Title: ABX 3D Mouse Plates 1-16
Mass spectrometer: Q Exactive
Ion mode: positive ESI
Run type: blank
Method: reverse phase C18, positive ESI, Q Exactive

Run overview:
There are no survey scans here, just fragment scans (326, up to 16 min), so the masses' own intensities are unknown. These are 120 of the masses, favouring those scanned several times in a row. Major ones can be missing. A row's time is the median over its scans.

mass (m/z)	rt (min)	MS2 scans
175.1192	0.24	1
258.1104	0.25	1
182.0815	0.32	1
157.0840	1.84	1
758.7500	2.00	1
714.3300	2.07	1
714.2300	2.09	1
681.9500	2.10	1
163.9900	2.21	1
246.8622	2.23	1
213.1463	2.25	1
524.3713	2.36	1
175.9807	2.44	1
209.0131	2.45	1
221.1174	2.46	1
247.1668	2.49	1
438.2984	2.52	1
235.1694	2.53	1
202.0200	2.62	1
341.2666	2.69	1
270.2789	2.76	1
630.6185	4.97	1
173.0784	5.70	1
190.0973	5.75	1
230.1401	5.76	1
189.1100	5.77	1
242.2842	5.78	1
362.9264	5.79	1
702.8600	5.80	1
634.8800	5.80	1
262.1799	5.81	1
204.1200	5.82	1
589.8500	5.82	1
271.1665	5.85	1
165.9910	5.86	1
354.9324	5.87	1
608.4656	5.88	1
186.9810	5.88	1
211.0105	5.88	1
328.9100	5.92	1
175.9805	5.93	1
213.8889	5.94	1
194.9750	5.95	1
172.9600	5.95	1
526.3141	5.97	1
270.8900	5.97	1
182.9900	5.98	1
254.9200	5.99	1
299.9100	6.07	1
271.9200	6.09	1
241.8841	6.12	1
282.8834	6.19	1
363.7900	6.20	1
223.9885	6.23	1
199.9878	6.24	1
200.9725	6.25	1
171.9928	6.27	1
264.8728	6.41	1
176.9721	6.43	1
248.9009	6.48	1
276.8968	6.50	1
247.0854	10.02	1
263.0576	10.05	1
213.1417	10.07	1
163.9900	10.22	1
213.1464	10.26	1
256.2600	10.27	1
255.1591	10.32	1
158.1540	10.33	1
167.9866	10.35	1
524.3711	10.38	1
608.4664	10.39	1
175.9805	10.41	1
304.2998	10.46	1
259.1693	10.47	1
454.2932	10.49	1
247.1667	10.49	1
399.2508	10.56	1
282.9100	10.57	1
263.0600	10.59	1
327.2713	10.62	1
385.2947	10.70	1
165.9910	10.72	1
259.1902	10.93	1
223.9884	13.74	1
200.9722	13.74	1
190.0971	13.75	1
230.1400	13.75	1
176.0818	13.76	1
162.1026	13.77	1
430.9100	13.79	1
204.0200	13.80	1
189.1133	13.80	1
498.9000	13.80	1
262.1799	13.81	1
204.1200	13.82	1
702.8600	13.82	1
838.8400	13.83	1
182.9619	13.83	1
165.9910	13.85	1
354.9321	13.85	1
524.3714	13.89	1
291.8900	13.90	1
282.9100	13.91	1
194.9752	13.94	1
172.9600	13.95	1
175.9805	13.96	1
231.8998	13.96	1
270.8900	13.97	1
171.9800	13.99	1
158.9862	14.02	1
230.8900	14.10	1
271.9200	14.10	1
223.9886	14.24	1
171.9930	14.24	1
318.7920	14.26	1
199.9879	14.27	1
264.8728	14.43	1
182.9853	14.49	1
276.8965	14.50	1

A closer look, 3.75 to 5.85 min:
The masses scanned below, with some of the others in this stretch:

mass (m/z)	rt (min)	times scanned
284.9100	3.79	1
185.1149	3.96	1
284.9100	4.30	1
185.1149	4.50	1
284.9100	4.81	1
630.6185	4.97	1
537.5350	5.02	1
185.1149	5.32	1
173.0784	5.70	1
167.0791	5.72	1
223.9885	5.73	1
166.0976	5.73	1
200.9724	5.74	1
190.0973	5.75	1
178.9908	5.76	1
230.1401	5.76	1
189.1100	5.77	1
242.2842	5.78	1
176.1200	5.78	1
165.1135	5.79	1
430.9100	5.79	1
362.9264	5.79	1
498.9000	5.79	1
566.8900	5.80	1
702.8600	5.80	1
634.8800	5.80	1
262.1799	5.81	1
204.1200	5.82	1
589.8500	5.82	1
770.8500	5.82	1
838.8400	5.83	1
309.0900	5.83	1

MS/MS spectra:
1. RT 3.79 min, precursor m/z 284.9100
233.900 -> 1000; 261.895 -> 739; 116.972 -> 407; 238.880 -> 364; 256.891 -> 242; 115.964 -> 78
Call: Likely inorganic or metal-containing ion. (p = 0.80)

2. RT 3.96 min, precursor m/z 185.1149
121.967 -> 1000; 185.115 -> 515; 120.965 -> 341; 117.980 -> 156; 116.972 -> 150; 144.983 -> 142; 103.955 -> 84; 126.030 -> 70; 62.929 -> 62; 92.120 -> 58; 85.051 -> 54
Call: Likely inorganic or metal-containing ion. (p = 0.80)

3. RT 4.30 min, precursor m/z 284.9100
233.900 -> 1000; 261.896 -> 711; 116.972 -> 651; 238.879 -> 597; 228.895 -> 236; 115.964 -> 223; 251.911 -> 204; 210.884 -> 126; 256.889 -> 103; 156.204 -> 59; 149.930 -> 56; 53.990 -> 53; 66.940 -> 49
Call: Likely inorganic or metal-containing ion. (p = 0.80)

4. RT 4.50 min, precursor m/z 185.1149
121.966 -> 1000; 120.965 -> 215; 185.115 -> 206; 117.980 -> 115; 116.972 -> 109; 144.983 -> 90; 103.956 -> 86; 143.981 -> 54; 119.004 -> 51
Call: Likely inorganic or metal-containing ion. (p = 0.80)

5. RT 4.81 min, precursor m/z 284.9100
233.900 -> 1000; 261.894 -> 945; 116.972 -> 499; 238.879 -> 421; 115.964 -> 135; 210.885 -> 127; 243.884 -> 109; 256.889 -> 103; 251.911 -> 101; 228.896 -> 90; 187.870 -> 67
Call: Likely inorganic or metal-containing ion. (p = 0.80)

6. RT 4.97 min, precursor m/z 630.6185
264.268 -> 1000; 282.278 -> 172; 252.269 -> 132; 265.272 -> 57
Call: Cer 18:1;O2/24:1, C42H81NO3, [M+H-H2O]+; ceramide by its class-specific fragments. Double-bond positions are not determined.
Peak formulas, by exact mass: 252.269: C17H34N+; 264.268: C18H34N+

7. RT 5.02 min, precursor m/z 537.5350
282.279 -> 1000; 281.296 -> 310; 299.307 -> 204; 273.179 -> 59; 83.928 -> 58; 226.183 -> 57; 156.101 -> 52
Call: [M+H]+ of C34H68N2O2; a weak lead is N-[2-(hexadecanoylamino)ethyl]hexadecanamide, CCCCCCCCCCCCCCCC(=O)NCCNC(=O)CCCCCCCCCCCCCCC or something close to it. (p = 0.51). Likely class: Fatty Acyls.
Peak formulas, by exact mass: 156.101: C8H14NO2+; 281.296: C18H37N2+; 282.279: C18H36NO+; 299.307: C18H39N2O+
Ranked candidates for C34H68N2O2 [M+H]+: N-[2-(hexadecanoylamino)ethyl]hexadecanamide, CCCCCCCCCCCCCCCC(=O)NCCNC(=O)CCCCCCCCCCCCCCC (42%); 2-hexyl-N-[2-(2-hexyldecanoylamino)ethyl]decanamide, CCCCCCCCC(CCCCCC)C(=O)NCCNC(=O)C(CCCCCC)CCCCCCCC (4%); not listed (54%)

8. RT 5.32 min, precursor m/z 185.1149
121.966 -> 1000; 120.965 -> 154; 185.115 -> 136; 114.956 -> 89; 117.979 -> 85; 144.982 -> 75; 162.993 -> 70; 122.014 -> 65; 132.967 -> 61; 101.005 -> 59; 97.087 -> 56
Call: Likely inorganic or metal-containing ion. (p = 0.80)

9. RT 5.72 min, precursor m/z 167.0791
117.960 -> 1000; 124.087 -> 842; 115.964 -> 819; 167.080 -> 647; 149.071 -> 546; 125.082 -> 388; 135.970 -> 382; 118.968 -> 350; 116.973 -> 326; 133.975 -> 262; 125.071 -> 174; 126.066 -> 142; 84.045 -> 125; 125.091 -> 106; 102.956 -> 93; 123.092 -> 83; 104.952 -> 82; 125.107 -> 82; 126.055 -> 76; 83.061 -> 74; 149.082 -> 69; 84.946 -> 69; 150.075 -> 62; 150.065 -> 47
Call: No confident formula. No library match.

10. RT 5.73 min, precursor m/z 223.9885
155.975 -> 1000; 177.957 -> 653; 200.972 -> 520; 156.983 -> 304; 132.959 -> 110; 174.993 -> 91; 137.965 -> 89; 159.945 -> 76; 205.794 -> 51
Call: Likely inorganic or metal-containing ion. (p = 0.80)

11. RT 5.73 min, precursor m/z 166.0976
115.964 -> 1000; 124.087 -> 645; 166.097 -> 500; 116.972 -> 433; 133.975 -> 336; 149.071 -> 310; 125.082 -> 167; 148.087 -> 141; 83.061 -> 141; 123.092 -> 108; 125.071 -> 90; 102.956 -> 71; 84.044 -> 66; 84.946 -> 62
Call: Composition C8H12N3O+; not identified further. This scan alone may not settle the call.

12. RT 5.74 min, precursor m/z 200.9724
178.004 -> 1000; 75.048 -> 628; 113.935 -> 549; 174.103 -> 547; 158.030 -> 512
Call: Likely inorganic or metal-containing ion. This scan alone may not settle the call. (p = 0.78)

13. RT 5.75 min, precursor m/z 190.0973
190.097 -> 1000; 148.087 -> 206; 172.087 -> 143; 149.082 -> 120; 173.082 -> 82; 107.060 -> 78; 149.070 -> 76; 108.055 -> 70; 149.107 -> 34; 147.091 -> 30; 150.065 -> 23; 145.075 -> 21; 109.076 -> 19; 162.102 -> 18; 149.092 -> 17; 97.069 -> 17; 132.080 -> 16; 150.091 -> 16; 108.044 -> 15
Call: Composition C10H12N3O+; not identified further. (p = 1.00).
Peak formulas, by exact mass: 107.060: C6H7N2+ (loss of C4H5NO); 108.044: C6H6NO+ (loss of C4H6N2); 108.055: C5H6N3+ (loss of C5H6O); 109.076: C6H9N2+ (loss of C4H3NO); 145.075: C9H9N2+ (loss of CH3NO); 147.091: C9H11N2+ (loss of HNCO); 148.087: C8H10N3+ (loss of C2H2O); 149.070: C8H9N2O+ (loss of C2H3N); 150.065: C7H8N3O+ (loss of C3H4); 150.091: C9H12NO+ (loss of CN2); 162.102: C9H12N3+ (loss of CO); 172.087: C10H10N3+ (loss of H2O); 190.097: C10H12N3O+ precursor

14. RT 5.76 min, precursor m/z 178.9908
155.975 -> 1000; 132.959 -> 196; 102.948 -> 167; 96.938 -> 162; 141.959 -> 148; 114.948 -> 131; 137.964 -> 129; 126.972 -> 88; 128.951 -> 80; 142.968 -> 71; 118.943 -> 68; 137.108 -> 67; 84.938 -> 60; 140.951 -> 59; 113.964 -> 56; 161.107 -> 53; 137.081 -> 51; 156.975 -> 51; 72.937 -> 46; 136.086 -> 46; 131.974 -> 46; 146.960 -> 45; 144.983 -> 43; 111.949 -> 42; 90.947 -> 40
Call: Likely inorganic or metal-containing ion. This scan alone may not settle the call. (p = 0.78)

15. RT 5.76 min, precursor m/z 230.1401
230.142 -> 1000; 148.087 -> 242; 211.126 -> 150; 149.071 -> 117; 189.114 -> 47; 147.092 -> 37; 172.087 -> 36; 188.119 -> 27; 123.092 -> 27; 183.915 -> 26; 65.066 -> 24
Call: No confident formula. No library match.

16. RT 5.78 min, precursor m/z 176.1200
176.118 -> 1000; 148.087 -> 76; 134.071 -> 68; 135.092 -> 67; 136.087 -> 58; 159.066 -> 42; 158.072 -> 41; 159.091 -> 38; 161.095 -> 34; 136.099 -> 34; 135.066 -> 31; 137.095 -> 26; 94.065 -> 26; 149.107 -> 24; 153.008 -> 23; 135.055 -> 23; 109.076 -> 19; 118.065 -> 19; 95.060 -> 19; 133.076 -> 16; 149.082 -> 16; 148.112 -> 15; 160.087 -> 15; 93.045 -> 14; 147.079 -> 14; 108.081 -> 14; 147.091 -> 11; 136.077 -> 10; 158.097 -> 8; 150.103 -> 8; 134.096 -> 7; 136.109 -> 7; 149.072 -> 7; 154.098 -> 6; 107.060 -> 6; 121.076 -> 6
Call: Composition C10H14N3+; not identified further. (p = 0.92).
Peak formulas, by exact mass: 93.045: C5H5N2+ (loss of C5H9N); 94.065: C6H8N+ (loss of C4H6N2); 95.060: C5H7N2+ (loss of C5H7N); 107.060: C6H7N2+ (loss of C4H7N); 108.081: C7H10N+ (loss of C3H4N2); 109.076: C6H9N2+ (loss of C4H5N); 118.065: C8H8N+ (loss of C2H6N2); 121.076: C7H9N2+ (loss of C3H5N); 133.076: C8H9N2+ (loss of C2H5N); 134.071: C7H8N3+ (loss of C3H6); 134.096: C9H12N+ (loss of CH2N2); 135.092: C8H11N2+ (loss of C2H3N); 136.087: C7H10N3+ (loss of C3H4); 136.099: C8H12N2+•; 137.095: C7H11N3+•; 147.079: C8H9N3+•; 147.091: C9H11N2+ (loss of CH3N); 148.087: C8H10N3+ (loss of C2H4); 149.107: C9H13N2+ (loss of HCN); 150.103: C8H12N3+ (loss of C2H2); 159.091: C10H11N2+ (loss of NH3); 160.087: C9H10N3+ (loss of CH4); 161.095: C9H11N3+•; 176.118: C10H14N3+ precursor

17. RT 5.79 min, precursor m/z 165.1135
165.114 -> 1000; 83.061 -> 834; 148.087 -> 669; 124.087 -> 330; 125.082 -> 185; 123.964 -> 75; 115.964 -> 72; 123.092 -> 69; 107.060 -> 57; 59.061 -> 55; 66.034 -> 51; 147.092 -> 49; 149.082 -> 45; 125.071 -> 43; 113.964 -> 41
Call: Composition C8H13N4+; not identified further. (p = 1.00).
Peak formulas, by exact mass: 59.061: C2H7N2+; 66.034: C4H4N+ (loss of C4H9N3); 83.061: C4H7N2+ (loss of C4H6N2); 107.060: C6H7N2+ (loss of C2H6N2); 123.092: C7H11N2+ (loss of CH2N2); 124.087: C6H10N3+ (loss of C2H3N); 125.082: C5H9N4+ (loss of C3H4); 148.087: C8H10N3+ (loss of NH3); 149.082: C7H9N4+ (loss of CH4); 165.114: C8H13N4+ precursor

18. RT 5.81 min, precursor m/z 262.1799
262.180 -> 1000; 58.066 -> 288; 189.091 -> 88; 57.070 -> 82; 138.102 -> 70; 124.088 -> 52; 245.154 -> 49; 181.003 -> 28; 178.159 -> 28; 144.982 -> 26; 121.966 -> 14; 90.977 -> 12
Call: Composition C16H24NO2+; not identified further. (p = 1.00).
Peak formulas, by exact mass: 57.070: C4H9+; 58.066: C3H8N+; 178.159: C12H20N+ (loss of C4H4O2); 189.091: C12H13O2+ (loss of C4H11N); 245.154: C16H21O2+ (loss of NH3); 262.180: C16H24NO2+ precursor

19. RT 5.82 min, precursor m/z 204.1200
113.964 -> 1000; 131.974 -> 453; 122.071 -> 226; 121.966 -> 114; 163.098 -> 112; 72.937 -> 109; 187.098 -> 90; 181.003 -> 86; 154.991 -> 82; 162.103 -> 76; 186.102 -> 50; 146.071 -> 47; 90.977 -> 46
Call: No confident formula. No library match.

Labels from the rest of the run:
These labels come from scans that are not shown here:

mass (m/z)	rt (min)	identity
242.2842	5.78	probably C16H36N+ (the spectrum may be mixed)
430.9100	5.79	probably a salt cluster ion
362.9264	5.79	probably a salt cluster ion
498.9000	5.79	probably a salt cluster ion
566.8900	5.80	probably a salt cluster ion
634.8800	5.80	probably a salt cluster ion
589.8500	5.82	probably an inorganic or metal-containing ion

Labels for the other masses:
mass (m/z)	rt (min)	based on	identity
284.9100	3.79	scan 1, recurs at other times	probably an inorganic or metal-containing ion (perhaps background, or a peak's tail)
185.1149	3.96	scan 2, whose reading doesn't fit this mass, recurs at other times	unassigned (perhaps background, or a peak's tail)
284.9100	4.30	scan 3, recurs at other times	probably an inorganic or metal-containing ion (perhaps background, or a peak's tail)
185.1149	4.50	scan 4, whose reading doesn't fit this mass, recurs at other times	unassigned (perhaps background, or a peak's tail)
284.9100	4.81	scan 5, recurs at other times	probably an inorganic or metal-containing ion (perhaps background, or a peak's tail)
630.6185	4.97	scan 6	Cer 18:1;O2/24:1, C42H81NO3 [M+H-H2O]+
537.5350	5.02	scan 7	tentatively N-[2-(hexadecanoylamino)ethyl]hexadecanamide or an isomer, C34H68N2O2 [M+H]+, usually a lab contaminant
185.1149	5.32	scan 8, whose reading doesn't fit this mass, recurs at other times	unassigned (perhaps background, or a peak's tail)
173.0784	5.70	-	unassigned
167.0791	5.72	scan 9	unassigned
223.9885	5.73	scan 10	probably an inorganic or metal-containing ion
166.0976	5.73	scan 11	probably C8H12N3O+
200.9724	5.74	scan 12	probably an inorganic or metal-containing ion
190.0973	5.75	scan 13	C10H12N3O+
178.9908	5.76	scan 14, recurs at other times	probably an inorganic or metal-containing ion (perhaps background, or a peak's tail)
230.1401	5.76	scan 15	unassigned
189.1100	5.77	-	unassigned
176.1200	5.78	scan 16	C10H14N3+
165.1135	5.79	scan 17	C8H13N4+
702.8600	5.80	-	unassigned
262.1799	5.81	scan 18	C16H24NO2+
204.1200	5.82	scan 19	unassigned
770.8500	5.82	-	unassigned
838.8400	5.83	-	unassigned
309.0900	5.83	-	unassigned